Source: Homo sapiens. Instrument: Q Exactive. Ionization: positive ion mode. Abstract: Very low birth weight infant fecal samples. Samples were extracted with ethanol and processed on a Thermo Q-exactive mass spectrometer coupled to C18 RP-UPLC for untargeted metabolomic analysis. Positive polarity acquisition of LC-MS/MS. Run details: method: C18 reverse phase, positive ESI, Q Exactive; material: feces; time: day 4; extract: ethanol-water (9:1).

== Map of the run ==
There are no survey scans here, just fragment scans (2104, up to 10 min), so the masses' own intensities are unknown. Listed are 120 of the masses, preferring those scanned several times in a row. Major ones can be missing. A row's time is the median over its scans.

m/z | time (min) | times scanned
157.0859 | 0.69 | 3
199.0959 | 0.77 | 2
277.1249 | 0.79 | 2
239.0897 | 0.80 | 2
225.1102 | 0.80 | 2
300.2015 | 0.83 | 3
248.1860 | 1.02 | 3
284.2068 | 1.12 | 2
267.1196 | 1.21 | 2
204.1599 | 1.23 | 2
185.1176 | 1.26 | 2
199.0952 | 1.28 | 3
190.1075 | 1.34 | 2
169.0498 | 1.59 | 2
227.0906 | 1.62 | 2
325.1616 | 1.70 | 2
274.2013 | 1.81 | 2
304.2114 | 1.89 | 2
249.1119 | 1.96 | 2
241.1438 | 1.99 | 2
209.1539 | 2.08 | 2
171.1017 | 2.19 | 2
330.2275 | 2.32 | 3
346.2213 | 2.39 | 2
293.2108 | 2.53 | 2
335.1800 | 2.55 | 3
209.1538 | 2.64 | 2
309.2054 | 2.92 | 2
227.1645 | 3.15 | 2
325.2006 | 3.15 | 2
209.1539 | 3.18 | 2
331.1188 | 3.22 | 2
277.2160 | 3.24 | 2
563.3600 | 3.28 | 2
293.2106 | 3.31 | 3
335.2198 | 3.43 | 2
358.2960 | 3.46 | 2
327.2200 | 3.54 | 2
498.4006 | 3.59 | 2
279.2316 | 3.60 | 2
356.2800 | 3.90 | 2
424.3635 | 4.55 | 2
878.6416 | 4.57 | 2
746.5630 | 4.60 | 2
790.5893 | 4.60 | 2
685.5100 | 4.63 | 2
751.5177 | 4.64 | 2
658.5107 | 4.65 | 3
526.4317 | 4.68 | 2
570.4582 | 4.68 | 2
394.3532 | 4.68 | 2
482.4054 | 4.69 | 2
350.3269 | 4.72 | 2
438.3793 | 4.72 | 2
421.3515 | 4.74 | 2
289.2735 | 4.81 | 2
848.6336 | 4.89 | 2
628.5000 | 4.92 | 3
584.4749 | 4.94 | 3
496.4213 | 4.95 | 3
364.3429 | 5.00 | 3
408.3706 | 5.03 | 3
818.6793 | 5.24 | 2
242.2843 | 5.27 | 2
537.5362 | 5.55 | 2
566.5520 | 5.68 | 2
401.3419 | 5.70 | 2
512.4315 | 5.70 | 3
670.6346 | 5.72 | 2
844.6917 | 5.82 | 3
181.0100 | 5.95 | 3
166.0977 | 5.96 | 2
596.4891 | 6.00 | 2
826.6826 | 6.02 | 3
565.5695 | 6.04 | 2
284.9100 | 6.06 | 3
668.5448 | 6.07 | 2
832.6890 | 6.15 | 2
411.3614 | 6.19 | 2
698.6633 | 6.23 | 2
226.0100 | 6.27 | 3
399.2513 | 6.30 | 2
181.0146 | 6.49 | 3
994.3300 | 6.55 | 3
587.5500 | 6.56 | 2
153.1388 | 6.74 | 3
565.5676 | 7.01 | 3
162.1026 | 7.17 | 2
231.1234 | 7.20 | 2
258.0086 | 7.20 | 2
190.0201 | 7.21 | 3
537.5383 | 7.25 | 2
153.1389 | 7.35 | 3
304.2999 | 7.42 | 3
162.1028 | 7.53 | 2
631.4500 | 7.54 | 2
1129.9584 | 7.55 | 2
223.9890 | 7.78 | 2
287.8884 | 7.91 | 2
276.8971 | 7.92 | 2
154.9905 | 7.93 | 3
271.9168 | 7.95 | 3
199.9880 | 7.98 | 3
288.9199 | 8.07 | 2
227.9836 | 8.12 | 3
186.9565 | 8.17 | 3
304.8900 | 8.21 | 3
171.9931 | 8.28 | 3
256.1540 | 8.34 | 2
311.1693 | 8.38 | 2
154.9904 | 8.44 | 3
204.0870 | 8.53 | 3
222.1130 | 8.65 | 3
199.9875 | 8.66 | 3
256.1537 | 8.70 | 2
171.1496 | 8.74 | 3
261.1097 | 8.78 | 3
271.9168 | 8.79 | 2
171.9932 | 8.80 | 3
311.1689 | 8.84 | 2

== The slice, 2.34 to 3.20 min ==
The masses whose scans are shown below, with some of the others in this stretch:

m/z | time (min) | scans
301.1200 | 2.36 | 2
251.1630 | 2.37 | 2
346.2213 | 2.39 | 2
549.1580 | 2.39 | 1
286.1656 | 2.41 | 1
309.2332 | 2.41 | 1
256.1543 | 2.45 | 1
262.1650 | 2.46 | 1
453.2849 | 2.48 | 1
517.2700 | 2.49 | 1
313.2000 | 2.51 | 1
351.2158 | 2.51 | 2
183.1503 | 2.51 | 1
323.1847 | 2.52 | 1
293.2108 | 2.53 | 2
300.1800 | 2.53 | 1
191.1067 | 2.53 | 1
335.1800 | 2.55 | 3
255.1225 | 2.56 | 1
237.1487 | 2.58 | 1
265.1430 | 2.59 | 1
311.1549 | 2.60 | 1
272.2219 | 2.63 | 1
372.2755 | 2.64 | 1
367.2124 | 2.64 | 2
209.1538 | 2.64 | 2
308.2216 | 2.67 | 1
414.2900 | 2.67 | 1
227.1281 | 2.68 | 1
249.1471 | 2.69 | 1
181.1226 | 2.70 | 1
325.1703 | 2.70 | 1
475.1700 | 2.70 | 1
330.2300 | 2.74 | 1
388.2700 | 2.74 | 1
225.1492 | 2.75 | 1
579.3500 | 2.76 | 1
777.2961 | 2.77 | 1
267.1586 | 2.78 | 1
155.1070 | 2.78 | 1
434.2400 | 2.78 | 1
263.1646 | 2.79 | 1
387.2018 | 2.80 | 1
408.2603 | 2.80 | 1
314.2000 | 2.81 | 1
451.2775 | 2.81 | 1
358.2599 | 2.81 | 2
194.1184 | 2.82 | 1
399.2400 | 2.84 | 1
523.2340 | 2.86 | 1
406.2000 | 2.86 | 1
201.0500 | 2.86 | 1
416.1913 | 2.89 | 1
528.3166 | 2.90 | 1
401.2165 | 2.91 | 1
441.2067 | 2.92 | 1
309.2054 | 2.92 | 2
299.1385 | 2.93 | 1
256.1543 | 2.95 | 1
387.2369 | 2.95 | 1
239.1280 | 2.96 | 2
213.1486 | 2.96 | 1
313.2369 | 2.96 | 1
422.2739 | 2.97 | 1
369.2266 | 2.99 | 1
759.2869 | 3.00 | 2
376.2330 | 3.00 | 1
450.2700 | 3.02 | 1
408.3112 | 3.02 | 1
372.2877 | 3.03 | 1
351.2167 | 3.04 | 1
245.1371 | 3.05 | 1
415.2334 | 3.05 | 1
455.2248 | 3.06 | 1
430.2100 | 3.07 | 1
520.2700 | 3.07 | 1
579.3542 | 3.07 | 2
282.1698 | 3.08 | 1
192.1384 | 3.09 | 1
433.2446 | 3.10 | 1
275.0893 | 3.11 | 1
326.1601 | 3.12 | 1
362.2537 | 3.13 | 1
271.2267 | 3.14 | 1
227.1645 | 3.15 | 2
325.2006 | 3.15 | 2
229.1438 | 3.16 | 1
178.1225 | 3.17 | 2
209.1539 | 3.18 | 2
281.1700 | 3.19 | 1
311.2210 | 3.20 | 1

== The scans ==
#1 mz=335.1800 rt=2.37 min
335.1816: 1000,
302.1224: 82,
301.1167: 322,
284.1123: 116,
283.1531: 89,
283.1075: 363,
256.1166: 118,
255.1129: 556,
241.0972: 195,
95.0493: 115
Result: Formula: undetermined. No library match.

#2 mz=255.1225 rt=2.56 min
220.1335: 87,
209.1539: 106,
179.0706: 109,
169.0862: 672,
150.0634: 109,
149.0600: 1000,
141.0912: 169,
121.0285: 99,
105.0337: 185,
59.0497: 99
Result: [M+H]+ of C13H18O5; best candidate, uncertain: 2-[2-(2-hydroxyethoxy)ethoxy]ethyl benzoate, O=C(OCCOCCOCCO)c1ccccc1. Confidence 0.59. Class: Benzene and substituted derivatives.
Possible structures for C13H18O5 [M+H]+ (probability): 59% 2-[2-(2-hydroxyethoxy)ethoxy]ethyl benzoate, O=C(OCCOCCOCCO)c1ccccc1; 41% something else

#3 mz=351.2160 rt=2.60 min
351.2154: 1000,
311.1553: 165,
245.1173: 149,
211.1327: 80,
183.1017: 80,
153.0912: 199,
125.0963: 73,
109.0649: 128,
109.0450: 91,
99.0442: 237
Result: The ion is C20H31O5+. This scan alone may not settle the call. Confidence 0.96.

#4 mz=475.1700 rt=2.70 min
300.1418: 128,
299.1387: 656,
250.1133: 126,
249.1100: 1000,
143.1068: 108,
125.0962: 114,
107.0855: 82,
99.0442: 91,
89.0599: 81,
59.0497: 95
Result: Precursor loses C6H8O6 to 299.1387. Fragments with one fitting formula: 107.0855 C8H11+, 89.0599 C4H9O2+, 59.0497 C3H7O+. Formula: undetermined. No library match.

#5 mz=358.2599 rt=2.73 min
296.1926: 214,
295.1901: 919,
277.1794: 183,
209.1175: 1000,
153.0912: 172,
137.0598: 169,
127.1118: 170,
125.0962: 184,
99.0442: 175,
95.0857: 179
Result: C19H36NO5+; most likely C19H32O5 as [M+NH4]+. No structure assigned. This scan alone may not settle the call. Confidence 0.81.

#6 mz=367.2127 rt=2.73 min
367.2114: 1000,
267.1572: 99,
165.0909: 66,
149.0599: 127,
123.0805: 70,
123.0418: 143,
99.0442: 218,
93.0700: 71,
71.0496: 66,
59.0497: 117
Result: C20H31O6+; most likely C20H30O6 as [M+H]+. No structure assigned. This scan alone may not settle the call. Confidence 0.75.

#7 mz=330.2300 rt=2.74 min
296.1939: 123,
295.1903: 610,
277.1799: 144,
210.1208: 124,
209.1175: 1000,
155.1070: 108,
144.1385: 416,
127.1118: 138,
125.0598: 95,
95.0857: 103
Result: The ion is C17H32NO5+. Confidence 1.00.

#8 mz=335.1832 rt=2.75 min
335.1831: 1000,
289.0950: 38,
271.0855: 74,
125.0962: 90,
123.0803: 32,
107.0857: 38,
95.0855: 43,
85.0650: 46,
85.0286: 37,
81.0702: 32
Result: Best ion formula, uncertain: C17H28NaO5+. This scan alone may not settle the call. Confidence 0.76.

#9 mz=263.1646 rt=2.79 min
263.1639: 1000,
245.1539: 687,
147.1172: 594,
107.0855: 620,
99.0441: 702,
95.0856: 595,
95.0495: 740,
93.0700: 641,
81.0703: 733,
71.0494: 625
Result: The ion is C16H23O3+. Confidence 0.99.

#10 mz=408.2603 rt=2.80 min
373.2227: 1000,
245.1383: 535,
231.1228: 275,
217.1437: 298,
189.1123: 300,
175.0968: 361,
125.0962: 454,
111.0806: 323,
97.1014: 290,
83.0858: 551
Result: C19H38NO8+; most likely C19H34O8 as [M+NH4]+. No structure assigned. Confidence 0.99.

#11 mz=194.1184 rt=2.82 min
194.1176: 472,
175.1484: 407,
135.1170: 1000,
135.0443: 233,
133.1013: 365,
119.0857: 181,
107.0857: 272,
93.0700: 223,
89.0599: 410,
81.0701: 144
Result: The ion is C11H16NO2+. Confidence 1.00.

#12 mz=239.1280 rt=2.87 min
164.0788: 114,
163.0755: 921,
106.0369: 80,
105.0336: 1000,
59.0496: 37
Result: C13H19O4+; most likely C13H18O4 as [M+H]+. No structure assigned. Confidence 0.96. Class: Benzene and substituted derivatives.

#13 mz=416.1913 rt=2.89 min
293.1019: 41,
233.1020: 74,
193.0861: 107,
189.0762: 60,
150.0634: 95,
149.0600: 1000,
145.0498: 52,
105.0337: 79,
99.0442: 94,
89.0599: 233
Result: C19H30NO9+; most likely C19H26O9 as [M+NH4]+. No structure assigned. Confidence 0.94. Class: Benzene and substituted derivatives.
Possible structures for C19H26O9 [M+NH4]+ (probability): 11% O=C(CCC(=O)OCCOCCOC(=O)c1ccccc1)OCCOCCO (in silico); 89% something else

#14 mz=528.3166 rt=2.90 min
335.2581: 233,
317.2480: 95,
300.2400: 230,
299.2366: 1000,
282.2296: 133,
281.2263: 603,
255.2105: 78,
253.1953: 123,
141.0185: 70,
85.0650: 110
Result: C27H46NO9+; most likely C27H42O9 as [M+NH4]+. No structure assigned. Confidence 0.95. Class: Steroids and steroid derivatives.

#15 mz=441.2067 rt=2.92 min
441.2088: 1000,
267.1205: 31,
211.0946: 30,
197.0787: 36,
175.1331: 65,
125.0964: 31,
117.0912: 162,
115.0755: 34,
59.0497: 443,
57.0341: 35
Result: C20H34NaO9+; most likely C20H34O9 as [M+Na]+. No structure assigned. Confidence 0.98.

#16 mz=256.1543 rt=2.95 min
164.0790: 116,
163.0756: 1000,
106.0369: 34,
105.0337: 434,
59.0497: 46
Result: Appears at about the same time as scan 12, and together they fit one molecule, C13H18O4, as [M+H]+ there and [M+NH4]+ here. That would make the ion C13H22NO4+.
Possible structures for C13H18O4 [M+NH4]+ (probability): 13% 1-(1-hydroxypropan-2-yloxy)propan-2-yl benzoate, CC(CO)OCC(C)OC(=O)c1ccccc1; 10% 1-(2-hydroxypropoxy)propan-2-yl benzoate, CC(O)COCC(C)OC(=O)c1ccccc1; 8% 2-(2-hydroxypropoxy)propyl benzoate, CC(O)COC(C)COC(=O)c1ccccc1; 5% 2-(1-hydroxypropan-2-yloxy)propyl benzoate, CC(CO)OC(C)COC(=O)c1ccccc1; 64% something else

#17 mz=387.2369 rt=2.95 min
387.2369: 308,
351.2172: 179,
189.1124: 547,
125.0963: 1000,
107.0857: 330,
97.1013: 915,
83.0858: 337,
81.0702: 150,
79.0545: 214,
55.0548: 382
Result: The ion is C20H35O7+. Confidence 1.00.

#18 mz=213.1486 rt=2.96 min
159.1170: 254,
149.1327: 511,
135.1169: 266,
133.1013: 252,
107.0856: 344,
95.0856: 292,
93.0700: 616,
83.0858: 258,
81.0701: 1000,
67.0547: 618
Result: The ion is C12H21O3+. Confidence 1.00.

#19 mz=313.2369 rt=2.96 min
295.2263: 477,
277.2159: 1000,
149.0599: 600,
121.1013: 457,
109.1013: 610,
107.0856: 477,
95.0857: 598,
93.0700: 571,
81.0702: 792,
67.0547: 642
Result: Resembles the [M+H-H2O]+ spectrum of FA 18:2;O3 (m/z 311.2217); the precursor differs by +H2. That gives C18H33O4+. Reads as two more hydrogens (a reduced form). Treat the relationship as a lead only.

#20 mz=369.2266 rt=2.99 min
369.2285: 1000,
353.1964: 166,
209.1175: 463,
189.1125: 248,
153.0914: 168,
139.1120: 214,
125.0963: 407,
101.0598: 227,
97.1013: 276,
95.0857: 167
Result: The ion is C20H33O6+. Another ion of the same compound would help confirm this. Confidence 0.92.

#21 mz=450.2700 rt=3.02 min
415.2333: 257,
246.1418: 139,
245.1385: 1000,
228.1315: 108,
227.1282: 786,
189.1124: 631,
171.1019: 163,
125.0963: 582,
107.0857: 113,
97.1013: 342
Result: Best ion formula, uncertain: C21H40NO9+.

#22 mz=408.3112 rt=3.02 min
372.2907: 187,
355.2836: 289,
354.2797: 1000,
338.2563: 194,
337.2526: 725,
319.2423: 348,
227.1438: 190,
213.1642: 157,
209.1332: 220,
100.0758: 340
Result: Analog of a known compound (CC(CCC(=O)OCCN)C1CCC2C3C(O)CC4CC(O)CCC4(C)C3CC(O)C12C); mass difference -44.0262, -C2H4O. So [M+H]+ of C24H41NO4. The scaffold is a hypothesis.

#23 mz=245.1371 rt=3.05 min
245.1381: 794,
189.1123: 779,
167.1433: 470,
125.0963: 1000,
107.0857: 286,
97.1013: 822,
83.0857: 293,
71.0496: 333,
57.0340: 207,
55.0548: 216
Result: The ion is C12H21O5+. Confidence 1.00.

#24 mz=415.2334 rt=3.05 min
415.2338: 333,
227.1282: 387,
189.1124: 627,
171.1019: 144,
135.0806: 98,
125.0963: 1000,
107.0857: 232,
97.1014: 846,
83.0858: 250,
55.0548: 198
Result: The ion is C21H35O8+. Confidence 0.94.

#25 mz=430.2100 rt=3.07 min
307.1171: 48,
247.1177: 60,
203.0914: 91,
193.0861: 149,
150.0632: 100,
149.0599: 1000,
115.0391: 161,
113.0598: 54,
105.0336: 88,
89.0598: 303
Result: C20H32NO9+; most likely C20H28O9 as [M+NH4]+. No structure assigned. Confidence 0.95. Class: Benzene and substituted derivatives.
Possible structures for C20H28O9 [M+NH4]+ (probability): 12% O=C(CCCC(=O)OCCOCCOC(=O)c1ccccc1)OCCOCCO (in silico); 88% something else

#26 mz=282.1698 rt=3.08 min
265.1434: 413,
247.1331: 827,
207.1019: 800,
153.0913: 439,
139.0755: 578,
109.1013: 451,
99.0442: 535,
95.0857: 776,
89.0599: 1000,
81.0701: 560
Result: The ion is C15H24NO4+. Confidence 1.00.

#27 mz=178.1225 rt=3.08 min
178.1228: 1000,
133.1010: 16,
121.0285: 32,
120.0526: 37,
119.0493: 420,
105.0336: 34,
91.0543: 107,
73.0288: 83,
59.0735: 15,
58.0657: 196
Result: The ion is C11H16NO+. Confidence 1.00.
Possible structures for C11H16NO [M]+ (probability): 16% (2-formylphenyl)methyl-trimethylazanium, C[N+](C)(C)Cc1ccccc1C=O; 9% trimethyl(phenacyl)azanium, C[N+](C)(C)CC(=O)c1ccccc1; 6% (3-formylphenyl)methyl-trimethylazanium, C[N+](C)(C)Cc1cccc(C=O)c1; 69% something else

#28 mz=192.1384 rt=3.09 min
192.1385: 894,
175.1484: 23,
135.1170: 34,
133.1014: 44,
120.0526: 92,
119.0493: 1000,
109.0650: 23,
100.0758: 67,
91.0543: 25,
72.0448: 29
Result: C12H17NO, seen as [M+H]+. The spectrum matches DEET, CCN(CC)C(=O)c1cccc(C)c1 (MSI level 2). (Benzenoids > Benzene and substituted derivatives)

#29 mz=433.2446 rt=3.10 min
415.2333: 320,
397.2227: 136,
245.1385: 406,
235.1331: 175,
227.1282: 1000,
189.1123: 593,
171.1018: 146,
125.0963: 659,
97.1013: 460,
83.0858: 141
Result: Best ion formula, uncertain: C21H37O9+.

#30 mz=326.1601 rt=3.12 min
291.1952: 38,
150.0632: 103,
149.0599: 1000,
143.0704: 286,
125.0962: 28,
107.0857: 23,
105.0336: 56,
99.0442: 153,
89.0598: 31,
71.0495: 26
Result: C16H24NO6+; most likely C16H20O6 as [M+NH4]+. No structure assigned. Confidence 0.97. Class: Benzene and substituted derivatives.
Possible structures for C16H20O6 [M+NH4]+ (probability): 20% CC(=O)CCC(=O)OCCOCCOC(=O)c1ccccc1 (in silico); 80% something else

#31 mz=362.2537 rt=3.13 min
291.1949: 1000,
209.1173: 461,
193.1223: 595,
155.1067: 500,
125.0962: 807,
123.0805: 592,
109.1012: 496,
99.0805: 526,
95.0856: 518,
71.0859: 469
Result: C18H36NO6+; most likely C18H32O6 as [M+NH4]+. No structure assigned. Confidence 0.99.

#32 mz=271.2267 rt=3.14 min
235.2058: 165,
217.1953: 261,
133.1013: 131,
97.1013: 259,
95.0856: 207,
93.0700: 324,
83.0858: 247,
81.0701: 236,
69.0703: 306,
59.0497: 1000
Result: C16H31O3+; most likely C16H30O3 as [M+H]+. No structure assigned. Confidence 0.85.

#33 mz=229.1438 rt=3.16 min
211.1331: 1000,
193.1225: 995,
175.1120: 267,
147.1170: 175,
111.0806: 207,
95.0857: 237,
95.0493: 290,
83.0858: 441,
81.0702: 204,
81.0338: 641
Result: The ion is C12H21O4+. Confidence 1.00.

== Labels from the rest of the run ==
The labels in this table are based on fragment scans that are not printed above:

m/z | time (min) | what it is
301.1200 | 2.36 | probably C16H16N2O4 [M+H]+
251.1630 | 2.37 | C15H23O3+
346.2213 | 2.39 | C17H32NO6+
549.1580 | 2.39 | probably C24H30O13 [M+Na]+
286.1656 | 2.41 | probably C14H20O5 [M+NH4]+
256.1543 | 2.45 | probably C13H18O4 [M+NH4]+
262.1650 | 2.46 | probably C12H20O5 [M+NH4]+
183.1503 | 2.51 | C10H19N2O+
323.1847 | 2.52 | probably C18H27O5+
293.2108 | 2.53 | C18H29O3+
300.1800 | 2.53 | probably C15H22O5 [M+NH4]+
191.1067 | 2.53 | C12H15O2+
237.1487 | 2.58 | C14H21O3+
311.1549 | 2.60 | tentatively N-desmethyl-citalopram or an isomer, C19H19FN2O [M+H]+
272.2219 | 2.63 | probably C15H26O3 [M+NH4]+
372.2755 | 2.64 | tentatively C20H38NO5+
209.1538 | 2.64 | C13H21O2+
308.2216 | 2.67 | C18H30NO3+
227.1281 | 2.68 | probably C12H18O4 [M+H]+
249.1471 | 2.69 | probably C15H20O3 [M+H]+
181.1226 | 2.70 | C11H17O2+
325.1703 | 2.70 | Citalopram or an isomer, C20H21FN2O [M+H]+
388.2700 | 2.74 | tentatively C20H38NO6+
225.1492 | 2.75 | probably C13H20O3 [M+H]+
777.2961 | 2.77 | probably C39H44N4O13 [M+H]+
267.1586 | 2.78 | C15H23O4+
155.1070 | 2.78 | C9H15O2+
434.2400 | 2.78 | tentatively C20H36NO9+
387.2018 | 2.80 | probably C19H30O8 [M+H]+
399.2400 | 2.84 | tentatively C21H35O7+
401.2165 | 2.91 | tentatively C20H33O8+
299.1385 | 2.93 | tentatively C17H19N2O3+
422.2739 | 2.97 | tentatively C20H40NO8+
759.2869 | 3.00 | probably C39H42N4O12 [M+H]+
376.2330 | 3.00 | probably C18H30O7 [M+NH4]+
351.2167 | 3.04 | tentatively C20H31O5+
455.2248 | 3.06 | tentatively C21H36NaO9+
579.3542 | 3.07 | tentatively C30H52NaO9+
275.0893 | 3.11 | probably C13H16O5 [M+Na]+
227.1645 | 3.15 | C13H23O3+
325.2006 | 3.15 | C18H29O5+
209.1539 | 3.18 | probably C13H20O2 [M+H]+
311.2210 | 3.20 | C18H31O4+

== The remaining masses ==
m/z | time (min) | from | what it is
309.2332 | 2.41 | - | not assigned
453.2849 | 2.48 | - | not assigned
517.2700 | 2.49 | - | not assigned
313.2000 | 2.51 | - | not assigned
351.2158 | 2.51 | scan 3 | probably C20H31O5+
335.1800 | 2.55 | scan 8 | tentatively C17H28NaO5+
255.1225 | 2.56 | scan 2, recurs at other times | tentatively 2-[2-(2-hydroxyethoxy)ethoxy]ethyl benzoate, C13H18O5 [M+H]+, usually a lab contaminant (perhaps background, or a peak's tail)
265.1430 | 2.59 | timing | probably [M+H-H2O]+ of the molecule that gives 300.1800 (C15H22O5)
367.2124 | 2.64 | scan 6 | probably C20H30O6 [M+H]+
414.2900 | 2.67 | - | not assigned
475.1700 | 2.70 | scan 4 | not assigned
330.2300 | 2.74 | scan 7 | C17H32NO5+
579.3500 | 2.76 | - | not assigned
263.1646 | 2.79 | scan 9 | C16H23O3+
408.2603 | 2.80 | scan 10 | probably C19H34O8 [M+NH4]+
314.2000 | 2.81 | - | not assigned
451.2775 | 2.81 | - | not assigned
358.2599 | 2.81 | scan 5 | probably C19H32O5 [M+NH4]+
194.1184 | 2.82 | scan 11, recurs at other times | C11H16NO2+ (perhaps background, or a peak's tail)
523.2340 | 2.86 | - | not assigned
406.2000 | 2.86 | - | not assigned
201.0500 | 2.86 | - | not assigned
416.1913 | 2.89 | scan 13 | probably C19H26O9 [M+NH4]+
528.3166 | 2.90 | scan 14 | probably C27H42O9 [M+NH4]+
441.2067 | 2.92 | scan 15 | probably C20H34O9 [M+Na]+
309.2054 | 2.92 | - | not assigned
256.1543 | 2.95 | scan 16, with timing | probably [M+NH4]+ of the molecule that gives 239.1280 (C13H18O4)
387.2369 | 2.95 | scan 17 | C20H35O7+
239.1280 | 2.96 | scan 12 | probably C13H18O4 [M+H]+
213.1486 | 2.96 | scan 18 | C12H21O3+
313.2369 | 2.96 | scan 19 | C18H33O4+
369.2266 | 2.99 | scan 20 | probably C20H33O6+
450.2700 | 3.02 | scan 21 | tentatively C21H40NO9+
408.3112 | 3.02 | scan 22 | probably C24H41NO4 [M+H]+
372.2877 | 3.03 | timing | probably [M+H-2H2O]+ of the molecule that gives 408.3112 (C24H41NO4)
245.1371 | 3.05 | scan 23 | C12H21O5+
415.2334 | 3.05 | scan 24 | C21H35O8+
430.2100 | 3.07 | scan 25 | probably C20H28O9 [M+NH4]+
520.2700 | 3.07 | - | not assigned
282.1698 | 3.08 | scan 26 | C15H24NO4+
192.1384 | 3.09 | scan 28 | putatively DEET, C12H17NO [M+H]+
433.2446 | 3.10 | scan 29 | tentatively C21H37O9+
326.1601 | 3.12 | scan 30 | probably C16H20O6 [M+NH4]+
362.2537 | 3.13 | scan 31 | probably C18H32O6 [M+NH4]+
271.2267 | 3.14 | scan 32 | probably C16H30O3 [M+H]+
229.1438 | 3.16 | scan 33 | C12H21O4+
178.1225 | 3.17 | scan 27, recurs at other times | C11H16NO+ (perhaps background, or a peak's tail)
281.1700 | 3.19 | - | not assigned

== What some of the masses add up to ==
- At 2.53 min, 2 masses probably come from one molecule, C15H22O5: 300.1800 [M+NH4]+ and 265.1430 [M+H-H2O]+.
- At 2.96 min, 2 masses probably come from one molecule, C13H18O4: 239.1280 [M+H]+ and 256.1543 [M+NH4]+.
- At 3.02 min, 2 masses probably come from one molecule, C24H41NO4: 408.3112 [M+H]+ and 372.2877 [M+H-2H2O]+.